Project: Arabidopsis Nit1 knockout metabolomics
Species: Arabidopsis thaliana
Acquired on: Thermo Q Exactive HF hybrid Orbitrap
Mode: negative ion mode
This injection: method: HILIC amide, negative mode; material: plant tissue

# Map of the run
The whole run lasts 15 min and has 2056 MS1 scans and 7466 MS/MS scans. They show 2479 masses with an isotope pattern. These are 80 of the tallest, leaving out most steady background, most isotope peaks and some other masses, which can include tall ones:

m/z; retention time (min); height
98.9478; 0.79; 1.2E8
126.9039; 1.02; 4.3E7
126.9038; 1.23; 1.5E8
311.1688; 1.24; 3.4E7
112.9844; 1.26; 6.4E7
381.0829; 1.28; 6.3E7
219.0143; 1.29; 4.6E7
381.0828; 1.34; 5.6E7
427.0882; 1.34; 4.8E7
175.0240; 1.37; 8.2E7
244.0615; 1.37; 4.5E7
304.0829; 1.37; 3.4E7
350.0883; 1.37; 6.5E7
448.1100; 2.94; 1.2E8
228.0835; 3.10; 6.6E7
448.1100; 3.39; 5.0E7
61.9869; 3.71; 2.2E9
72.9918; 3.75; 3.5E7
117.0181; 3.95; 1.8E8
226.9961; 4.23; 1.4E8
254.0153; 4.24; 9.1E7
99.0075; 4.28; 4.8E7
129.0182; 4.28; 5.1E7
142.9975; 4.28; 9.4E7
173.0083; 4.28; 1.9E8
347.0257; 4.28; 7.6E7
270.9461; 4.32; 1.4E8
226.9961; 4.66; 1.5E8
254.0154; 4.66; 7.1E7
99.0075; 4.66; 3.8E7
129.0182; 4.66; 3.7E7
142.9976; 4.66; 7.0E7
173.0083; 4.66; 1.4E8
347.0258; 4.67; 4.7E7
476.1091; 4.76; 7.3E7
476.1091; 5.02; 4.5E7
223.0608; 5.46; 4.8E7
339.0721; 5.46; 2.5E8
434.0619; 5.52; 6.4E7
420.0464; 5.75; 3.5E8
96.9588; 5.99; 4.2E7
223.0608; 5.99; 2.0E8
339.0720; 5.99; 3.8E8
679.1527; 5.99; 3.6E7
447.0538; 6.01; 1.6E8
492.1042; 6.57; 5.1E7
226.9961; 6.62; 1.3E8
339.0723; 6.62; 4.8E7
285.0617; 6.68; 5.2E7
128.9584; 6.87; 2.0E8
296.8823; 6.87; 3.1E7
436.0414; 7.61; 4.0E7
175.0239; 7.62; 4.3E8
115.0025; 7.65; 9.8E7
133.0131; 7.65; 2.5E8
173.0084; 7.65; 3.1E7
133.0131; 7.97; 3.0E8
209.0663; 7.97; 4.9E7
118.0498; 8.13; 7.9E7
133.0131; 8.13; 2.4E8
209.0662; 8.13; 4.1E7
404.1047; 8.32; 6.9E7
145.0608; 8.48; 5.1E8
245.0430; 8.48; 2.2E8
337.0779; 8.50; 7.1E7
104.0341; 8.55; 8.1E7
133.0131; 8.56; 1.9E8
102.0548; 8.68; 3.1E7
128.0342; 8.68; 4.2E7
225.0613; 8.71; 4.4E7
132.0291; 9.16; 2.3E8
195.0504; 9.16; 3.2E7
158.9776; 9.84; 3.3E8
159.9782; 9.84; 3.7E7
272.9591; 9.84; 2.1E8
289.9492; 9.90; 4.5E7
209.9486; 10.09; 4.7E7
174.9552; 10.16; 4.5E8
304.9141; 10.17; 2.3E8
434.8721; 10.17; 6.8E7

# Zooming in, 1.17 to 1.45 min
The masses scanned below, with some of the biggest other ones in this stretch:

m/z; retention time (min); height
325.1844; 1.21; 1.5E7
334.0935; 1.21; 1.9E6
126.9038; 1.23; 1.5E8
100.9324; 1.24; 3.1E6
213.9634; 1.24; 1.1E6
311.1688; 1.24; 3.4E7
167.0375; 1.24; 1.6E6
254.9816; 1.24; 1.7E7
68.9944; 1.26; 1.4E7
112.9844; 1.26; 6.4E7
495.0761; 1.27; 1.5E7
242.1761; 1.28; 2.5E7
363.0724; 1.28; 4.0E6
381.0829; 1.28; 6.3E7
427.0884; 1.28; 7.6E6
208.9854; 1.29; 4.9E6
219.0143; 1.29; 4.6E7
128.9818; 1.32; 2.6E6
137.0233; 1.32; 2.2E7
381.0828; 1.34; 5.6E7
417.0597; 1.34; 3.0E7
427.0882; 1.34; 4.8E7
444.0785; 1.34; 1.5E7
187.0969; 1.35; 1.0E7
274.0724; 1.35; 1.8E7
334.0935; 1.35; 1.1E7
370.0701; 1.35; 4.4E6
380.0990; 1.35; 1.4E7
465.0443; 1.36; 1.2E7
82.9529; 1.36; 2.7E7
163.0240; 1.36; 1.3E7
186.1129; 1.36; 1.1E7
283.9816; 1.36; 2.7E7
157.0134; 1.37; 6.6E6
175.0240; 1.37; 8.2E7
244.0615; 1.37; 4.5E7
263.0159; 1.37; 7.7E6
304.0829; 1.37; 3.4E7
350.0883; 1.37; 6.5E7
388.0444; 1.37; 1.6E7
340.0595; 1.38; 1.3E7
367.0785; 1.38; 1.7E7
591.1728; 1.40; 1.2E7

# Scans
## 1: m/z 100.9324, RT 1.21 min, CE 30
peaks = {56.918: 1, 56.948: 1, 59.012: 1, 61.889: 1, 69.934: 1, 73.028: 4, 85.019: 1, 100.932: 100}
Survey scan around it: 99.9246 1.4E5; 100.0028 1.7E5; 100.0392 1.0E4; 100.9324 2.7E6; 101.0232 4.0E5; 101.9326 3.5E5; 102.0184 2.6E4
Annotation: No confident formula. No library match.

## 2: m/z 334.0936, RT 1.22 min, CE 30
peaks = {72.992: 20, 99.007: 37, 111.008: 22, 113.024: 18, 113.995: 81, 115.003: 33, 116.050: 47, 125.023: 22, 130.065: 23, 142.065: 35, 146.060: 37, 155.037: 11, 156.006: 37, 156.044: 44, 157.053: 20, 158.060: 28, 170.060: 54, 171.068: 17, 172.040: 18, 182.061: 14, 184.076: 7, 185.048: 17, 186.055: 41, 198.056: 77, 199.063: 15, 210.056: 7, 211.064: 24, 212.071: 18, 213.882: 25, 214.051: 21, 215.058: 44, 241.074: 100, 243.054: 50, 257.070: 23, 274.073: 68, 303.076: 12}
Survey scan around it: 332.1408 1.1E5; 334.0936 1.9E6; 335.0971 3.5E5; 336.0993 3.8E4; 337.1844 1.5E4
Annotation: Best ion formula, uncertain: C16H16NO7-.
Peak formulas, by exact mass:
- 72.992 C2HO3-
- 99.007 C4H3O3-
- 111.008 C5H3O3-
- 113.024 C5H5O3-
- 113.995 C4H2O4-•
- 115.003 C4H3O4-
- 116.050 C8H6N-
- 125.023 C6H5O3-
- 130.065 C9H8N-
- 142.065 C10H8N- loss of C6H8O7
- 146.060 C9H8NO- loss of C7H8O6
- 156.006 C6H4O5-•
- 156.044 C10H6NO- loss of C6H10O6
- 157.053 C10H7NO-•
- 158.060 C10H8NO- loss of C6H8O6
- 170.060 C11H8NO- loss of C5H8O6
- 171.068 C11H9NO-•
- 172.040 C10H6NO2- loss of C6H10O5
- 182.061 C12H8NO- loss of C4H8O6
- 184.076 C12H10NO- loss of C4H6O6
- 186.055 C11H8NO2- loss of C5H8O5
- 198.056 C12H8NO2- loss of C4H8O5
- 199.063 C12H9NO2-•
- 215.058 C12H9NO3-•

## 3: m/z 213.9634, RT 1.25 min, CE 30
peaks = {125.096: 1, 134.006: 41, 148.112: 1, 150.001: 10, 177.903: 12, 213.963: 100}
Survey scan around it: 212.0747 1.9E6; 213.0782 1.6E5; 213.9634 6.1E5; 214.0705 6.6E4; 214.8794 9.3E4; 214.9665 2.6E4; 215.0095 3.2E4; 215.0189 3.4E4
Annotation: C7H4NO3S2-; most likely C7H5NO3S2 as [M-H]-. No structure assigned.
Peak formulas, by exact mass:
- 134.006 C7H4NS- loss of SO3
- 150.001 C7H4NOS- loss of O2S
- 213.963 precursor
Possible structures for C7H5NO3S2 [M-H]- (probability):
- 2-Benzothiazolesulfonic acid, O=S(=O)(O)c1nc2ccccc2s1 0.46
- something else 0.54

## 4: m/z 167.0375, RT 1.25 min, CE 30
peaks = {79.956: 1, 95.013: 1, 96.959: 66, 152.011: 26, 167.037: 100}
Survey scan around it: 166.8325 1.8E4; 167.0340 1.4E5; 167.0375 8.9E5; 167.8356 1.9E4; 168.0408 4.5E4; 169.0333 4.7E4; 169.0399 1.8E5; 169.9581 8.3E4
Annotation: C5H11O4S-; most likely C5H12O4S as [M-H]-. No structure assigned. Class: Organic sulfuric acids and derivatives.
Peak formulas, by exact mass:
- 96.959 HO4S- loss of C5H10
- 167.037 precursor

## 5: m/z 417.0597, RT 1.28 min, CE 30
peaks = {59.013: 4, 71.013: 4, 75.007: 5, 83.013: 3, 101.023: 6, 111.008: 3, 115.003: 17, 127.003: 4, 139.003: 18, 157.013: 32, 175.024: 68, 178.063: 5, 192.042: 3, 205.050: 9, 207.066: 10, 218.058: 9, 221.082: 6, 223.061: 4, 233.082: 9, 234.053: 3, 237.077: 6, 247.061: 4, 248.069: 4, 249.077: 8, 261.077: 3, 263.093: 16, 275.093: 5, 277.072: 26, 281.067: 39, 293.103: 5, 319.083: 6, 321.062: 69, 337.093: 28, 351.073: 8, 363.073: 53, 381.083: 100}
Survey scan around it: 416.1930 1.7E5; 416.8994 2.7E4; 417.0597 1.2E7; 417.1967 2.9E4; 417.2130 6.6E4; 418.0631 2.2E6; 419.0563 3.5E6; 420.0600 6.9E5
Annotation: Ion formula C17H18ClO10-; adduct and structure open. Another ion of the same compound would help confirm this.

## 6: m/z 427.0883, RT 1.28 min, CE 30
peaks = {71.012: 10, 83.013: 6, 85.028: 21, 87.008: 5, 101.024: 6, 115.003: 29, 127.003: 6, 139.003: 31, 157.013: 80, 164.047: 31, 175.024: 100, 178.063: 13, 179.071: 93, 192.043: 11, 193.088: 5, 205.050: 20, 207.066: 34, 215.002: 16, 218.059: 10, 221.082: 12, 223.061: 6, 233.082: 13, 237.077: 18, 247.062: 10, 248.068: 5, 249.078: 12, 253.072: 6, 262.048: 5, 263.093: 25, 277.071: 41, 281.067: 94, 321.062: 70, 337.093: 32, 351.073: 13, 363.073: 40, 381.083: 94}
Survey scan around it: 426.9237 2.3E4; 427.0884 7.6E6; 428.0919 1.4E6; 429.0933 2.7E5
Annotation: Ion formula C18H19O12-; adduct and structure open. Another ion of the same compound would help confirm this.

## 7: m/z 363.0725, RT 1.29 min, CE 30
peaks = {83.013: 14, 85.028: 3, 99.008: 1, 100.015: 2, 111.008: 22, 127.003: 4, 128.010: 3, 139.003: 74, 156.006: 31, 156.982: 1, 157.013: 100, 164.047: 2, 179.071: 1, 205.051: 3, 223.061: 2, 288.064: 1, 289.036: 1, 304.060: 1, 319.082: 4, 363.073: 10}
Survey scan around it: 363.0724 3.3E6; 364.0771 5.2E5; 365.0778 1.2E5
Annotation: Elutes with scan 6, and together they fit one molecule, C17H18O10, as [M+HCOO]- there and [M-H-H2O]- here. So this ion is probably C17H15O9-.
Peak formulas, by exact mass:
- 83.013 C4H3O2-
- 111.008 C5H3O3-
- 156.006 C6H4O5-•
- 157.013 C6H5O5-
- 363.073 precursor
Possible structures for C17H16O9 [M-H]- (probability):
- COc1cc(C=CC(=O)Oc2cc(O)c(O)c(O)c2O)cc(OC)c1O (in silico) 0.07
- COc1cc(C=CC(=O)Oc2c(O)cc(O)c(O)c2O)cc(OC)c1O (in silico) 0.06
- COc1cc(C=CC(=O)Oc2coc(CO)c(O)c2=O)cc(OC)c1O (in silico) 0.04
- something else 0.83

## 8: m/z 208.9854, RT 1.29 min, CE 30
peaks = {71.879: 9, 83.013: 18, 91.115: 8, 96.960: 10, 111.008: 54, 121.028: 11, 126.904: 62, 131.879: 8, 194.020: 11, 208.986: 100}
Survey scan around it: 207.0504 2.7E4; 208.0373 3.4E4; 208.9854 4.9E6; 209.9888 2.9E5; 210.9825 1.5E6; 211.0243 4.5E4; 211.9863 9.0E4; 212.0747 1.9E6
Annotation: Losses from the precursor: H3PO4 to 111.008. Small ions: 111.008 C5H3O3-, 83.013 C4H3O2-. No confident formula. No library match.

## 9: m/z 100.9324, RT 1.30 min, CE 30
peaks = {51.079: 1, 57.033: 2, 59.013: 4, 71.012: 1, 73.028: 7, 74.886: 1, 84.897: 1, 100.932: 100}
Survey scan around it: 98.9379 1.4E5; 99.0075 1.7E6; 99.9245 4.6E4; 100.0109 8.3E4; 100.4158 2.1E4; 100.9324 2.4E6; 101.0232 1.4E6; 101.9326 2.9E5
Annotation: No confident formula. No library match.

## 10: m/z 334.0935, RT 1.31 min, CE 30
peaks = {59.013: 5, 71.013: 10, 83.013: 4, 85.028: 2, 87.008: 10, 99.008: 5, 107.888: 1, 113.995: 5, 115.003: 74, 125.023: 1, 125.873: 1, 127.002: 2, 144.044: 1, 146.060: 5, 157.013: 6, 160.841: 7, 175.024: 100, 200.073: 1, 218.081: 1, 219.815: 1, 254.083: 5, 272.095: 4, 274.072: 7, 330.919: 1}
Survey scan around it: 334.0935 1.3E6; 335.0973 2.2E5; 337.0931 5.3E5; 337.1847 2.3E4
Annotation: C16H16NO7-; most likely C16H17NO7 as [M-H]-. No structure assigned. This scan alone may not settle the call.
Peak formulas, by exact mass:
- 59.013 C2H3O2-
- 71.013 C3H3O2-
- 83.013 C4H3O2-
- 87.008 C3H3O3-
- 99.008 C4H3O3-
- 115.003 C4H3O4-
- 146.060 C9H8NO- loss of C7H8O6
- 157.013 C6H5O5- loss of C10H11NO2
- 175.024 C6H7O6- loss of C10H9NO
Possible structures for C16H17NO7 [M-H]- (probability):
- COc1cccc2[nH]cc(CC3(O)C(=O)OC4C(O)COC43O)c12 0.05
- COn1cc(CC2(O)C(=O)OC3C(O)COC32O)c2ccccc21 0.05
- something else 0.90

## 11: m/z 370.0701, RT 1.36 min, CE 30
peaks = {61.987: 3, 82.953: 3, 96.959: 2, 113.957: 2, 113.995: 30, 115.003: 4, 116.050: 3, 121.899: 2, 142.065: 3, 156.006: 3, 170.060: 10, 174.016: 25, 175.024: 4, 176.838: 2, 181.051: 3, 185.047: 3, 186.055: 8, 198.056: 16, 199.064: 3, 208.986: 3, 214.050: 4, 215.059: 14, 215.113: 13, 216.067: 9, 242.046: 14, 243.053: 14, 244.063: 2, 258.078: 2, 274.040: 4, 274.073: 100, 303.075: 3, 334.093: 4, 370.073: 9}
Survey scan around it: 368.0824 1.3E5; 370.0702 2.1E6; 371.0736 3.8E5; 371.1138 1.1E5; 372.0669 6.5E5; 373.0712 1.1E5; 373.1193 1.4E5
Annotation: Elutes with scan 10, and the two masses fit one molecule, C16H17NO7, as [M-H]- there and [M+Cl]- here. The ion is then C16H17ClNO7-.

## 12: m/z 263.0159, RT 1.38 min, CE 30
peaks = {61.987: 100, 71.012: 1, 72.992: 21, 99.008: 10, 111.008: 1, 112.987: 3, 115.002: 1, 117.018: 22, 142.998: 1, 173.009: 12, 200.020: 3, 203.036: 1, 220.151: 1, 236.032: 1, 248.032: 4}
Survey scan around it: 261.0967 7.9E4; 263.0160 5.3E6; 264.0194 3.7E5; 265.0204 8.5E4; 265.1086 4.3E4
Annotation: Best ion formula, uncertain: C7H7N2O9-.
Peak formulas, by exact mass:
- 72.992 C2HO3- loss of C5H6N2O6
- 99.008 C4H3O3- loss of C3H4N2O6
- 117.018 C4H5O4- loss of C3H2N2O5
- 173.009 C6H5O6- loss of CH2N2O3

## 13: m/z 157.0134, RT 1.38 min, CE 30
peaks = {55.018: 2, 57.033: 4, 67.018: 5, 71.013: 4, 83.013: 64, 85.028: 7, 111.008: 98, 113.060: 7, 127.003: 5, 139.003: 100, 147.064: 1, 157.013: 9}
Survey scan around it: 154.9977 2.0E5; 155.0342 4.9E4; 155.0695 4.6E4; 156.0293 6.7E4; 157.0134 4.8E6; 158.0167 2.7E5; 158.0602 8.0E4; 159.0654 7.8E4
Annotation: Ion formula C6H5O5-; adduct and structure open.
Peak formulas, by exact mass:
- 57.033 C3H5O- loss of C3O4
- 67.018 C4H3O- loss of C2H2O4
- 83.013 C4H3O2- loss of C2H2O3
- 85.028 C4H5O2- loss of C2O3
- 111.008 C5H3O3- loss of CH2O2
- 127.003 C5H3O4- loss of CH2O
- 157.013 precursor

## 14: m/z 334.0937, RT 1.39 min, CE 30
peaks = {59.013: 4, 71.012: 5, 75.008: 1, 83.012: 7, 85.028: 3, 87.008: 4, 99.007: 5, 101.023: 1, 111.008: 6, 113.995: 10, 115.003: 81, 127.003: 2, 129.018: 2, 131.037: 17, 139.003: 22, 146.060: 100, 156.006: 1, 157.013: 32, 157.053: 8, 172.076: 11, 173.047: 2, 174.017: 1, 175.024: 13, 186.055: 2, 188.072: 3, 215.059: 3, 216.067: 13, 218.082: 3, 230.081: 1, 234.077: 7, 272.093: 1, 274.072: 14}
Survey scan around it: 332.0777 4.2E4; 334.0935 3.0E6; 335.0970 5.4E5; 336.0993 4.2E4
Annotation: Ion formula C16H16NO7-; adduct and structure open.
Peak formulas, by exact mass:
- 71.012 C3H3O2-
- 83.012 C4H3O2-
- 87.008 C3H3O3-
- 99.007 C4H3O3-
- 111.008 C5H3O3-
- 113.995 C4H2O4-•
- 115.003 C4H3O4-
- 131.037 C8H5NO-•
- 146.060 C9H8NO- loss of C7H8O6
- 157.013 C6H5O5- loss of C10H11NO2
- 172.076 C11H10NO- loss of C5H6O6
- 175.024 C6H7O6- loss of C10H9NO
- 234.077 C12H12NO4- loss of C4H4O3

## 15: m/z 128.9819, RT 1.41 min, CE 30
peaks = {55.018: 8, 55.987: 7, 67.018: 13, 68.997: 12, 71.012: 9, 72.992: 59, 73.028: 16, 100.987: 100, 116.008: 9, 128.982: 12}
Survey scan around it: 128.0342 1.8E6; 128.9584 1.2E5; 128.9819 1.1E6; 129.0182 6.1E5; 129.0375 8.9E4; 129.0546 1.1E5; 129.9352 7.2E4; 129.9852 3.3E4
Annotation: Ion formula C4HO5-; adduct and structure open.
Peak formulas, by exact mass:
- 72.992 C2HO3- loss of C2O2
- 100.987 C3HO4- loss of CO
- 128.982 precursor

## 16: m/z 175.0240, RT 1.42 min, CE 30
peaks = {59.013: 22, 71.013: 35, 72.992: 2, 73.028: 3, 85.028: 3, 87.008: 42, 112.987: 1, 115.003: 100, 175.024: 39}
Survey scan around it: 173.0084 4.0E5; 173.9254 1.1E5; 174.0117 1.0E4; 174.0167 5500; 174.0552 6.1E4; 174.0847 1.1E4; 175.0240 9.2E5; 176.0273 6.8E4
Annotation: Ascorbic acid, C6H8O6, [M-H]-, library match (level 2). SMILES O=C1OC(C(O)CO)C(O)=C1O Alternative with the same formula: OCC(O)c1oc(O)c(O)c1O. Class: Organoheterocyclic compounds > Dihydrofurans.
Peak formulas, by exact mass:
- 59.013 C2H3O2- loss of C4H4O4
- 71.013 C3H3O2- loss of C3H4O4
- 72.992 C2HO3- loss of C4H6O3
- 73.028 C3H5O2- loss of C3H2O4
- 85.028 C4H5O2- loss of C2H2O4
- 87.008 C3H3O3- loss of C3H4O3
- 112.987 C4HO4- loss of C2H6O2
- 115.003 C4H3O4- loss of C2H4O2
- 175.024 precursor

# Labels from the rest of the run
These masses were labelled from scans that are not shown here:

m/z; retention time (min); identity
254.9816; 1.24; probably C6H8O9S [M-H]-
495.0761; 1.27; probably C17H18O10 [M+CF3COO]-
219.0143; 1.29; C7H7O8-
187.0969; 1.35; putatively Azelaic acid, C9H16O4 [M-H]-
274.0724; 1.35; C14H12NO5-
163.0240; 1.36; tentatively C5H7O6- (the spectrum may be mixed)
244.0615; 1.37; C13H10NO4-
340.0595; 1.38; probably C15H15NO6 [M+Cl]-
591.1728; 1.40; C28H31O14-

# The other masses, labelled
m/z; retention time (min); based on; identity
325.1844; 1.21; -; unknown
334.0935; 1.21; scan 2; tentatively C16H16NO7-
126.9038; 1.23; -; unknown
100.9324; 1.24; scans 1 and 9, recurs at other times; unknown (perhaps background, or a peak's tail)
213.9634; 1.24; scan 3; probably C7H5NO3S2 [M-H]-
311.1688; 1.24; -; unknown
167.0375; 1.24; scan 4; probably C5H12O4S [M-H]-
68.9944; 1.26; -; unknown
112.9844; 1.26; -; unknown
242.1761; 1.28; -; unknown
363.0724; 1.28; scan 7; probably C17H16O9 [M-H]-
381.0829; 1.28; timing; probably [M-H]- of the molecule that gives 495.0761 (C17H18O10)
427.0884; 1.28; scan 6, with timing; probably [M+HCOO]- of the molecule that gives 495.0761 (C17H18O10)
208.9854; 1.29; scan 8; unknown
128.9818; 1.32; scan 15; C4HO5-
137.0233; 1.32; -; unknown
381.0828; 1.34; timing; probably [M-H]- of the molecule that gives 417.0597 (C17H18O10)
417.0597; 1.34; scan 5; probably C17H18ClO10-, which with 381.0828, 427.0882 and 444.0785 fits [M+Cl]- of C17H18O10
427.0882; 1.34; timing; probably [M+HCOO]- of the molecule that gives 417.0597 (C17H18O10)
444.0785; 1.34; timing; probably [M+NO3]- of the molecule that gives 417.0597 (C17H18O10)
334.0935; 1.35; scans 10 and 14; probably C16H17NO7 [M-H]-
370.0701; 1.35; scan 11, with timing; probably [M+Cl]- of the molecule that gives 334.0935 (C16H17NO7)
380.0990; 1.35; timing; probably [M+HCOO]- of the molecule that gives 334.0935 (C16H17NO7)
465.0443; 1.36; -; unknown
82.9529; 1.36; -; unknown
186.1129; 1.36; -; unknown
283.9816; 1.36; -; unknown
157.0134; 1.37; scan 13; C6H5O5-
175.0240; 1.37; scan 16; putatively Ascorbic acid or an isomer, C6H8O6 [M-H]-
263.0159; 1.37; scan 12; tentatively C7H7N2O9-
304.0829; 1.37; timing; probably [M-H]- of the molecule that gives 340.0595 (C15H15NO6)
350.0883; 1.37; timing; probably [M+HCOO]- of the molecule that gives 340.0595 (C15H15NO6)
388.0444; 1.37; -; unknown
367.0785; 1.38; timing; probably [M+NO3]- of the molecule that gives 340.0595 (C15H15NO6)

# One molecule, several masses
- At 1.27 min, 3 masses probably come from one molecule, C17H18O10: 495.0761 [M+CF3COO]-, 381.0829 [M-H]- and 427.0884 [M+HCOO]-.
- At 1.34 min, 4 masses probably come from one molecule, C17H18O10: 417.0597 [M+Cl]-, 381.0828 [M-H]-, 427.0882 [M+HCOO]- and 444.0785 [M+NO3]-.
- At 1.35 min, 3 masses probably come from one molecule, C16H17NO7: 334.0935 [M-H]-, 380.0990 [M+HCOO]- and 370.0701 [M+Cl]-.
- At 1.38 min, 4 masses probably come from one molecule, C15H15NO6: 340.0595 [M+Cl]-, 304.0829 [M-H]-, 350.0883 [M+HCOO]- and 367.0785 [M+NO3]-.